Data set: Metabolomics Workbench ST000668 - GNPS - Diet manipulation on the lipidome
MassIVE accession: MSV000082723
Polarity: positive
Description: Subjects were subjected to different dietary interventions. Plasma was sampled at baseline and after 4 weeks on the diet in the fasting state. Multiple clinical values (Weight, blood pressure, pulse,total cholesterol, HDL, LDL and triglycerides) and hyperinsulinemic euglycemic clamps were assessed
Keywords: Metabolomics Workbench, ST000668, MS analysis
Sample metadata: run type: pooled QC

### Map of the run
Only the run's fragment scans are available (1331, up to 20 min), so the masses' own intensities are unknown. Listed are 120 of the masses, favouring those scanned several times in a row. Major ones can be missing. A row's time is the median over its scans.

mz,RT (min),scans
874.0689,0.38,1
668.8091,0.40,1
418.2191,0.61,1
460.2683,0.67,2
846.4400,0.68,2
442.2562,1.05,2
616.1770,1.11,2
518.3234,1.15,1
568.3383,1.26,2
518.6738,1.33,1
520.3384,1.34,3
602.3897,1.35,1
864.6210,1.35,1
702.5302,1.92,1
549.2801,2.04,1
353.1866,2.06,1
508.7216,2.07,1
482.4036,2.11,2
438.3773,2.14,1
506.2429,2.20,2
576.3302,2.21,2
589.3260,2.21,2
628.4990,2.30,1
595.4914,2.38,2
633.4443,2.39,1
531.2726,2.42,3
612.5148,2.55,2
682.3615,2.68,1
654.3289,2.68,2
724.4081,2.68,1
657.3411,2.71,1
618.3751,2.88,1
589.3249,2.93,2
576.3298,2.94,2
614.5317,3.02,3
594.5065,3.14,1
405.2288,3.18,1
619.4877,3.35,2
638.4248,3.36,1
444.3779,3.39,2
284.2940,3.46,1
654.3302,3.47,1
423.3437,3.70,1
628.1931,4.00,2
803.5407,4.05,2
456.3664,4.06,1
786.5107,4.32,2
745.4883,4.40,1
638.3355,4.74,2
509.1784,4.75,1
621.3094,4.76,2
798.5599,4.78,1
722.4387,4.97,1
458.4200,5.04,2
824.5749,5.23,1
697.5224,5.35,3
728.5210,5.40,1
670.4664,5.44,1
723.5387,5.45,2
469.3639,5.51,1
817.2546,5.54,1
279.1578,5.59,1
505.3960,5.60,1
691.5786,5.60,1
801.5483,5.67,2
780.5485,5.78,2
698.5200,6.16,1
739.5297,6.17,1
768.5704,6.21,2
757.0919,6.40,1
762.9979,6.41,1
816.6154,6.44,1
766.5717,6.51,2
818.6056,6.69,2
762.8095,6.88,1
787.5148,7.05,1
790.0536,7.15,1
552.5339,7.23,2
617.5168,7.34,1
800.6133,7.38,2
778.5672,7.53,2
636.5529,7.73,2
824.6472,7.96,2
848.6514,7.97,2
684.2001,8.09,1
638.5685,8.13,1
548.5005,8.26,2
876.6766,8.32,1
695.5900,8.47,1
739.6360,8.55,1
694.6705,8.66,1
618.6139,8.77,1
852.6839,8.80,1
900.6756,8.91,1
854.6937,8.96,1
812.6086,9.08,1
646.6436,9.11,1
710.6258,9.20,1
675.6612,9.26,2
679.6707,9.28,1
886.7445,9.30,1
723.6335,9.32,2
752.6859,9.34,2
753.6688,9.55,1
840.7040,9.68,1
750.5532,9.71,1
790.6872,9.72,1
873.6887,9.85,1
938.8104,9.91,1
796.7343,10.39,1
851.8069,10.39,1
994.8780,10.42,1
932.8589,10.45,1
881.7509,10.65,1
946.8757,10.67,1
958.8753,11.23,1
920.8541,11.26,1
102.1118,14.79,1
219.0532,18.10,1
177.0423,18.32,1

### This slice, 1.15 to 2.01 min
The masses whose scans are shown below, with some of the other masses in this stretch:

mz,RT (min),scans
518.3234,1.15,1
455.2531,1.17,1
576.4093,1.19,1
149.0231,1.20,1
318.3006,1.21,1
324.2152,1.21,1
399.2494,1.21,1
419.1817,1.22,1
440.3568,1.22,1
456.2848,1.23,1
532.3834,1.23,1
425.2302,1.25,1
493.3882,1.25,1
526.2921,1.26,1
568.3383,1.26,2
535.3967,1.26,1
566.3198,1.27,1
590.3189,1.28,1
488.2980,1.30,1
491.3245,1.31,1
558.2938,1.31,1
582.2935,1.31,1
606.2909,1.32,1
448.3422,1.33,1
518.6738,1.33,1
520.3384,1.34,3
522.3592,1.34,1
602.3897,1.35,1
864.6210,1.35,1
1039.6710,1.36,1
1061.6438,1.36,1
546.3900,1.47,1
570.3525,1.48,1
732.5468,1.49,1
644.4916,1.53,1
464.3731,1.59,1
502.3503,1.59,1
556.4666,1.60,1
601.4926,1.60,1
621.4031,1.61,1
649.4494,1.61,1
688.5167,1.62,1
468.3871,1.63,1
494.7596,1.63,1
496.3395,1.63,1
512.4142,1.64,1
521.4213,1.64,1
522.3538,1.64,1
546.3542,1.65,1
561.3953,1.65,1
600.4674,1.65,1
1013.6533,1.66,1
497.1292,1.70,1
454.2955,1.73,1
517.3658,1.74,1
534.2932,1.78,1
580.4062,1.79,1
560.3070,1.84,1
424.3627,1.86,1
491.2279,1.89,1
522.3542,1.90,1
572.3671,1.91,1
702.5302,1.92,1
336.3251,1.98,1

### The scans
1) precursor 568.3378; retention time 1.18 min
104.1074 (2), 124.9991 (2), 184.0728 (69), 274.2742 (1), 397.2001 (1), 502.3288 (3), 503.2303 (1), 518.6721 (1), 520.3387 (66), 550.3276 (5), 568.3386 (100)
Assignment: lysophosphatidylcholine; LPC 22:6; C30H50NO7P; [M+H]+.
Assigned peaks: 184.0728 = C5H15NO4P+; 550.3276 = C30H49NO6P+ loss of H2O; 568.3386 = precursor

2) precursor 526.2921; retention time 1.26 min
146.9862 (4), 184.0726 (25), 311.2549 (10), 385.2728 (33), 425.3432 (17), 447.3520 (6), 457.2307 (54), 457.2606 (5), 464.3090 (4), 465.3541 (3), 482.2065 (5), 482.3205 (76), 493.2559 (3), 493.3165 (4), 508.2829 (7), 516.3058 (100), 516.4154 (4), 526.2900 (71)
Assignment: Ion formula probably C27H45NO7P+. This scan alone may not settle the call. Some main peaks are unassigned, so the spectrum may be mixed.

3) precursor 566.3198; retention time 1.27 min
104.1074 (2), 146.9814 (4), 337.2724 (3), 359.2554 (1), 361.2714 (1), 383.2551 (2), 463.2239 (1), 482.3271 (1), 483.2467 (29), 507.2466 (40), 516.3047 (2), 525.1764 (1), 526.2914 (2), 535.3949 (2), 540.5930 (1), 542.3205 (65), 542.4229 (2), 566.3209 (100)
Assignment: The ion is C28H50NNaO7P+. Likely class: Glycerophospholipids.
Assigned peaks: 146.9814 = C2H5NaO4P+; 483.2467 = C23H41NaO7P+ loss of C5H9N; 507.2466 = C25H41NaO7P+ loss of C3H9N; 566.3209 = precursor

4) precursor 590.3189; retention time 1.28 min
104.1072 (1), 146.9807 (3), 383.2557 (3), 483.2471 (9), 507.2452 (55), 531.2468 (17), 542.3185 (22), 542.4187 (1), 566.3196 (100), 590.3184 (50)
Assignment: Comes out with scan 1, and together they fit one molecule, C30H50NO7P, as [M+H]+ there and [M+Na]+ here. The ion is then C30H50NNaO7P+.

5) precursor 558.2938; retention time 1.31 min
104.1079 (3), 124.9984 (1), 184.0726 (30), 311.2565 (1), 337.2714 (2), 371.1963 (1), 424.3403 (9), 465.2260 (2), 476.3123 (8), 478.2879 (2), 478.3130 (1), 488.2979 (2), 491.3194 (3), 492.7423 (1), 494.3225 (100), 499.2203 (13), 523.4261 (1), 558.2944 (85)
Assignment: Ion formula probably C26H50KNO7P+. This ion alone may not settle the call.
Assigned peaks: 424.3403 = C25H46NO4+; 499.2203 = C23H41KO7P+ loss of C3H9N; 558.2944 = precursor

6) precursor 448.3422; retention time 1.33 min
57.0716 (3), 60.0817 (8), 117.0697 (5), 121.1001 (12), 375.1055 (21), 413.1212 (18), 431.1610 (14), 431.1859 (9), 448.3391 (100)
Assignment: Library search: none. Formula: undetermined. Small ions: 117.0697 C9H9+, 60.0817 C3H10N+.

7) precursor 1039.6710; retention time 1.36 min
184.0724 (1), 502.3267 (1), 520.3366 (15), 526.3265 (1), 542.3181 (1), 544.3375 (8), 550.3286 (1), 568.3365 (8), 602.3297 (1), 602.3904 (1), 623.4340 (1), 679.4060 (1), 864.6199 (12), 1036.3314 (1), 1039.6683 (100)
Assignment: The ion is C52H101N2O14P2+. This ion alone may not settle the call.

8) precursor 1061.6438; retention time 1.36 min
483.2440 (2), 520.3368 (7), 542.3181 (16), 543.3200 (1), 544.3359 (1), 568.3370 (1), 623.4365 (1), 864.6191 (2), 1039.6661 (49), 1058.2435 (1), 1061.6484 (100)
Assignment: Ion formula probably C52H100N2NaO14P2+. This scan alone may not settle the call.

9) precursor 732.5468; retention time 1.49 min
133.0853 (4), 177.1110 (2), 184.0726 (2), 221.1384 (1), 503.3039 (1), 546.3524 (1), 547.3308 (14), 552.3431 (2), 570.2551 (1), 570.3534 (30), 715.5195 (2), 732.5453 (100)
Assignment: Ion formula probably C36H78NO13+.

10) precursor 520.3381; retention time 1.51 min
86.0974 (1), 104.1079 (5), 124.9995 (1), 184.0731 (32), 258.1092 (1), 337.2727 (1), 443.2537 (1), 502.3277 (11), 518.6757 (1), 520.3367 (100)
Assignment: Fragments are those of a lysophosphatidylcholine. Mass fits LPC 18:2, C26H50NO7P, as [M+H]+.
Assigned peaks: 104.1079 = C5H14NO+; 184.0731 = C5H15NO4P+; 502.3277 = C26H49NO6P+ loss of H2O; 520.3367 = precursor

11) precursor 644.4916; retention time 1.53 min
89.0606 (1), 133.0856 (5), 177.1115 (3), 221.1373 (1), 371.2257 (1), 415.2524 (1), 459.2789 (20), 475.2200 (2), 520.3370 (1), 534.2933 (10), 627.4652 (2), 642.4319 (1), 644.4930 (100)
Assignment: Tentatively CCCCCCCCCCCCOCCOCCOCCOCCOCCOCCOCCOCCOCCOCCO or a related isomer (C32H66O11, [M+NH4]+). Likely class: Organooxygen compounds.
Assigned peaks: 89.0606 = C4H9O2+; 133.0856 = C6H13O3+; 177.1115 = C8H17O4+; 221.1373 = C10H21O5+; 415.2524 = C18H39O10+; 459.2789 = C20H43O11+; 627.4652 = C32H67O11+ loss of NH3; 644.4930 = precursor
Chance of each structure for C32H66O11 [M+NH4]+: 0.35 CCCCCCCCCCCCOCCOCCOCCOCCOCCOCCOCCOCCOCCOCCO; 0.03 CCCCCCCCCCC(C)OCCOCCOCCOCCOCCOCCOCCOCCOCCOCCO (in silico); 0.62 not listed

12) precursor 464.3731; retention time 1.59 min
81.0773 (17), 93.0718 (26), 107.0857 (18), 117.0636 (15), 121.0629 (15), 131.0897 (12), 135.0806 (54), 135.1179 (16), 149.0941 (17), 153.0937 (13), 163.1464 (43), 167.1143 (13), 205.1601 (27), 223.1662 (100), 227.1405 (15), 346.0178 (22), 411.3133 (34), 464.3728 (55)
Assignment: Ion formula probably C28H50NO4+. Some main peaks are unassigned, so the spectrum may be mixed.

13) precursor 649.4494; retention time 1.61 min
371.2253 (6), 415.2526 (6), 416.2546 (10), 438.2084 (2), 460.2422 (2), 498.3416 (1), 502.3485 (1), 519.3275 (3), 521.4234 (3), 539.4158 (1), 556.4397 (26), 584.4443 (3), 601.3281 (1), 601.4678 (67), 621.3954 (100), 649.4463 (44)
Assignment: Appears at about the same time as scan 11, and the two masses fit one molecule, C32H66O11, as [M+NH4]+ there and [M+Na]+ here. The ion is then C32H66NaO11+.

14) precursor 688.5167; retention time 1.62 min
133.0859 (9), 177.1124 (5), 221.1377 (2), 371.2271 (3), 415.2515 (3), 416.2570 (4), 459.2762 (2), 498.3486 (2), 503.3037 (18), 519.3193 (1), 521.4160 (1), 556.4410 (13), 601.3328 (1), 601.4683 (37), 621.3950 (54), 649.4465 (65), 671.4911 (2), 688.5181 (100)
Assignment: Ion formula probably C34H74NO12+. This scan alone may not settle the call.

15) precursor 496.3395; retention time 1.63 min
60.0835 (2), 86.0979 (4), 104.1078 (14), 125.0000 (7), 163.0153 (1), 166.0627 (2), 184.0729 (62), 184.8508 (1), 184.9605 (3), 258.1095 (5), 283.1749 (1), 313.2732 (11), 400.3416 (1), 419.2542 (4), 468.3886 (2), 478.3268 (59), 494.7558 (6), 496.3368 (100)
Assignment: Level 3: LPC 16:0 | C24H50NO7P | [M+H]+. Branching and the place of the chain on the backbone are not determined.
Assigned peaks: 104.1078 = C5H14NO+; 125.0000 = C2H6O4P+; 184.0729 = C5H15NO4P+; 258.1095 = C8H21NO6P+; 313.2732 = C19H37O3+; 419.2542 = C21H40O6P+; 478.3268 = C24H49NO6P+ loss of H2O; 496.3368 = precursor

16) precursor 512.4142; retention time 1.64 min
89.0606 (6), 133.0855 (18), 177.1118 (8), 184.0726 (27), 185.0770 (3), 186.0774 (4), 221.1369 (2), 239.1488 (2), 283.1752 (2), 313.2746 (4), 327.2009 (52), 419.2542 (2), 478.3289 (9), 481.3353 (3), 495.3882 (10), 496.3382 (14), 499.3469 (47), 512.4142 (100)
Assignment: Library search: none. Formula: undetermined. Losses from the precursor: NH3 to 495.3882. Small ions: 89.0606 C4H9O2+.

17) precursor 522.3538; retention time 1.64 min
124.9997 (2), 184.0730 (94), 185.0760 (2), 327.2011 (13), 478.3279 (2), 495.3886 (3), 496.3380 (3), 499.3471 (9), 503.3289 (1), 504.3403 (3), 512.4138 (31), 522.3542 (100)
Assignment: The ion is C26H53NO7P+. Likely class: Glycerophospholipids.
Assigned peaks: 184.0730 = C5H15NO4P+; 522.3542 = precursor

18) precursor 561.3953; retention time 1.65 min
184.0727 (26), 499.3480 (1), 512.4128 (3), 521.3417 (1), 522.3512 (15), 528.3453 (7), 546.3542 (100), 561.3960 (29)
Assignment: Ion formula probably C28H58NaO9+. This scan alone may not settle the call. Some main peaks are unassigned, so the spectrum may be mixed.

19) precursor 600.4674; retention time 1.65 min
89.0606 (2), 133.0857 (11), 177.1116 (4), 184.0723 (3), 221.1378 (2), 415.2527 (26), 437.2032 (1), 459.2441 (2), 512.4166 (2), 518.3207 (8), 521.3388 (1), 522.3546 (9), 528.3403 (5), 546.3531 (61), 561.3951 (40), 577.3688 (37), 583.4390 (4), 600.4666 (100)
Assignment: Ion formula probably C30H66NO10+. Some main peaks are unassigned, so the spectrum may be mixed.

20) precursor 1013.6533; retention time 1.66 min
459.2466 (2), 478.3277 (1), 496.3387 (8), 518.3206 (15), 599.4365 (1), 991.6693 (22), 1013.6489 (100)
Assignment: Comes out with scan 15, and together they fit one molecule, C24H50NO7P, as [M+H]+ there and [2M+Na]+ here. So this ion is probably C48H100N2NaO14P2+.

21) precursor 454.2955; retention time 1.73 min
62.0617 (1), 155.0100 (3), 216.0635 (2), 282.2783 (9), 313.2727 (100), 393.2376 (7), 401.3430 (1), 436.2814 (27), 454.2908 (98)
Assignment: Tentatively the lipid LPE 16:0 (C21H44NO7P, [M+H]+).
Assigned peaks: 282.2783 = C18H36NO+; 313.2727 = C19H37O3+; 393.2376 = C19H38O6P+ loss of C2H7NO; 436.2814 = C21H43NO6P+ loss of H2O; 454.2908 = precursor

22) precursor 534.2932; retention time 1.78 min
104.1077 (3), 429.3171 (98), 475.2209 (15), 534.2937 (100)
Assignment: Ion formula probably C24H50KNO7P+. This ion alone may not settle the call.

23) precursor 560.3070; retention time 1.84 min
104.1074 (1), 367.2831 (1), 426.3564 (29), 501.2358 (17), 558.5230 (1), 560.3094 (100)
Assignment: Tentatively the lipid LPC 18:1 (C26H52NO7P, [M+K]+). This ion alone may not settle the call.
Assigned peaks: 104.1074 = C5H14NO+; 426.3564 = C25H48NO4+; 501.2358 = C23H43KO7P+ loss of C3H9N; 560.3094 = precursor

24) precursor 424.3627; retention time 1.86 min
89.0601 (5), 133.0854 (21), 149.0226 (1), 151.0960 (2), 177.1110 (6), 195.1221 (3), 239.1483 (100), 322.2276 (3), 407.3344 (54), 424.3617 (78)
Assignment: Likely Laureth-5, CCCCCCCCCCCCOCCOCCOCCOCCOCCO or a close isomer (C22H46O6, [M+NH4]+). Likely class: Organooxygen compounds.
Assigned peaks: 239.1483 = C10H23O6+; 407.3344 = C22H47O6+ loss of NH3; 424.3617 = precursor

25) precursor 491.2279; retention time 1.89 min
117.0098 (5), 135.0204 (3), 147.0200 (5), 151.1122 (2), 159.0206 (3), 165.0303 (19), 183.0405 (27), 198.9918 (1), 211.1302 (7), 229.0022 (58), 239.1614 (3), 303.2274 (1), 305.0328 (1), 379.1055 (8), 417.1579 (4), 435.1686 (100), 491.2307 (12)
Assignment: Ion formula probably C23H41O7P2+. Likely class: Benzene and substituted derivatives.
Assigned peaks: 147.0200 = C5H8O3P+; 165.0303 = C5H10O4P+; 229.0022 = C5H11O6P2+; 379.1055 = C15H25O7P2+; 435.1686 = C19H33O7P2+ loss of C4H8; 491.2307 = precursor

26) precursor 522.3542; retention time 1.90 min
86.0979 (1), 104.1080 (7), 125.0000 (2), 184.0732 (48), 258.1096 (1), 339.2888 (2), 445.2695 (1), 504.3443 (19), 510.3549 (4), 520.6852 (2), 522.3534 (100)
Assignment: Elutes with scan 23, and together they fit one molecule, C26H52NO7P, as [M+K]+ there and [M+H]+ here. LPC 18:1, C26H52NO7P, [M+H]+; lysophosphatidylcholine by its class-specific fragments.
Assigned peaks: 104.1080 = C5H14NO+; 125.0000 = C2H6O4P+; 184.0732 = C5H15NO4P+; 339.2888 = C21H39O3+; 504.3443 = C26H51NO6P+ loss of H2O; 522.3534 = precursor

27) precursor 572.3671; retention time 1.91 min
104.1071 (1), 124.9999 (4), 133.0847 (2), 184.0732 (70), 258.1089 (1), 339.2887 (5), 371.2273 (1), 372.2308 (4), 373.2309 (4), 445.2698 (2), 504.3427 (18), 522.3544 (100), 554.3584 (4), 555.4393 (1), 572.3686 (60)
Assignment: Ion C30H55NO7P+, likely [M+H]+ of C30H54NO7P; structure open. Likely class: Glycerophospholipids. This scan alone may not settle the call.
Assigned peaks: 184.0732 = C5H15NO4P+; 339.2887 = C21H39O3+; 504.3427 = C26H51NO6P+ loss of C4H4O; 522.3544 = C26H53NO7P+ loss of C4H2; 572.3686 = precursor

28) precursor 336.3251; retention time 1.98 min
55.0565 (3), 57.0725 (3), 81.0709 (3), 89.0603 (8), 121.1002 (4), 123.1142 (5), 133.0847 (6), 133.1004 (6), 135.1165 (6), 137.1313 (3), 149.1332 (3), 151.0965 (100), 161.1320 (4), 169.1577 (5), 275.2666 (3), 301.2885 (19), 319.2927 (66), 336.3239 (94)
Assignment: Ion formula probably C22H42NO+. Some main peaks are unassigned, so the spectrum may be mixed.

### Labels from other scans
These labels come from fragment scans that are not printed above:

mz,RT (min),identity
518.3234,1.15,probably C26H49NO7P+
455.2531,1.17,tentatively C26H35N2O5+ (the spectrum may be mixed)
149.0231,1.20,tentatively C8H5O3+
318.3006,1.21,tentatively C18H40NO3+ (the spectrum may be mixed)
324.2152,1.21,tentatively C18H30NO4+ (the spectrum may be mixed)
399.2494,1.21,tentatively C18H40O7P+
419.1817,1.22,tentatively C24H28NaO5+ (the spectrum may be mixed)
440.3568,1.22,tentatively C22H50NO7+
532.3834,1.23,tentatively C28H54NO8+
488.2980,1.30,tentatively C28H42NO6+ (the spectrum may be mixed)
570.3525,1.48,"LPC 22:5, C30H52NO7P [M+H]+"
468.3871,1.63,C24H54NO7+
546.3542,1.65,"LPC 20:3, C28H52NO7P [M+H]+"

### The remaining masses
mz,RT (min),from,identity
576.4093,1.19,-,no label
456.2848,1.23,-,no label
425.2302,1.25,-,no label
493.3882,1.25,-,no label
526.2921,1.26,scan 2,tentatively C27H45NO7P+ (the spectrum may be mixed)
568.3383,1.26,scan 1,"LPC 22:6, C30H50NO7P [M+H]+"
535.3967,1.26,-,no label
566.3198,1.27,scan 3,C28H50NNaO7P+
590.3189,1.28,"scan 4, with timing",probably [M+Na]+ of the molecule that gives 568.3383 (LPC 22:6)
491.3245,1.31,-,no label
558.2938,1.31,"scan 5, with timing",probably [M+K]+ of the molecule that gives 520.3384 (LPC 18:2)
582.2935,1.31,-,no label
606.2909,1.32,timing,probably [M+K]+ of the molecule that gives 568.3383 (LPC 22:6)
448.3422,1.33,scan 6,no label
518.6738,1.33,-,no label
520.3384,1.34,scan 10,"LPC 18:2, C26H50NO7P [M+H]+"
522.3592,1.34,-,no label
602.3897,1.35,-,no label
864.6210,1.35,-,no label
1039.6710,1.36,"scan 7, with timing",probably [2M+H]+ of the molecule that gives 520.3384 (LPC 18:2)
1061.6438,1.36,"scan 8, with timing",probably [2M+Na]+ of the molecule that gives 520.3384 (LPC 18:2)
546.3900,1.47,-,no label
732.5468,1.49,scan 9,tentatively C36H78NO13+
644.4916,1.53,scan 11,"tentatively CCCCCCCCCCCCOCCOCCOCCOCCOCCOCCOCCOCCOCCOCCO or an isomer, C32H66O11 [M+NH4]+, usually a lab contaminant"
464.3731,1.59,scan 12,tentatively C28H50NO4+ (the spectrum may be mixed)
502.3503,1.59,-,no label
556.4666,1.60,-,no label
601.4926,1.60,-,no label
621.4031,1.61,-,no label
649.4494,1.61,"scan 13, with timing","probably [M+Na]+ of the molecule that gives 644.4916 (tentatively CCCCCCCCCCCCOCCOCCOCCOCCOCCOCCOCCOCCOCCOCCO or an isomer), usually a lab contaminant"
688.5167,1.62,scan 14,tentatively C34H74NO12+
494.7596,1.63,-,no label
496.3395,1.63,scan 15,"LPC 16:0, C24H50NO7P [M+H]+"
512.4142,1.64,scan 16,no label
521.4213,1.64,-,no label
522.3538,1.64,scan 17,C26H53NO7P+
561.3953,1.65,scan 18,tentatively C28H58NaO9+ (the spectrum may be mixed)
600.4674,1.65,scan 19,tentatively C30H66NO10+ (the spectrum may be mixed)
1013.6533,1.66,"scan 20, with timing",probably [2M+Na]+ of the molecule that gives 496.3395 (LPC 16:0)
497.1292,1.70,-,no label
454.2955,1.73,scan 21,"tentatively LPE 16:0, C21H44NO7P [M+H]+"
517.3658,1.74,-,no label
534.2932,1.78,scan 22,tentatively C24H50KNO7P+
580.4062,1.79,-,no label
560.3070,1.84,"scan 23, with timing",probably [M+K]+ of the molecule that gives 522.3542 (LPC 18:1)
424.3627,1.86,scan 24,"likely Laureth-5 or an isomer, C22H46O6 [M+NH4]+, usually a lab contaminant"
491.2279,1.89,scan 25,tentatively C23H41O7P2+
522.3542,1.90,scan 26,"LPC 18:1, C26H52NO7P [M+H]+"
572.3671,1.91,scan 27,probably C30H54NO7P [M+H]+
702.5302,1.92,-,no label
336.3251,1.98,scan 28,tentatively C22H42NO+ (the spectrum may be mixed)

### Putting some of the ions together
- At 1.26 min, 3 masses probably come from one molecule, LPC 22:6 (C30H50NO7P): 568.3383 [M+H]+, 590.3189 [M+Na]+ and 606.2909 [M+K]+.
- At 1.34 min, 4 masses probably come from one molecule, LPC 18:2 (C26H50NO7P): 520.3384 [M+H]+, 558.2938 [M+K]+, 1039.6710 [2M+H]+ and 1061.6438 [2M+Na]+.
- At 1.53 min, 2 masses probably come from one molecule, tentatively CCCCCCCCCCCCOCCOCCOCCOCCOCCOCCOCCOCCOCCOCCO or an isomer (C32H66O11), usually a lab contaminant: 644.4916 [M+NH4]+ and 649.4494 [M+Na]+.
- At 1.63 min, 2 masses probably come from one molecule, LPC 16:0 (C24H50NO7P): 496.3395 [M+H]+ and 1013.6533 [2M+Na]+.
- At 1.90 min, 2 masses probably come from one molecule, LPC 18:1 (C26H52NO7P): 522.3542 [M+H]+ and 560.3070 [M+K]+.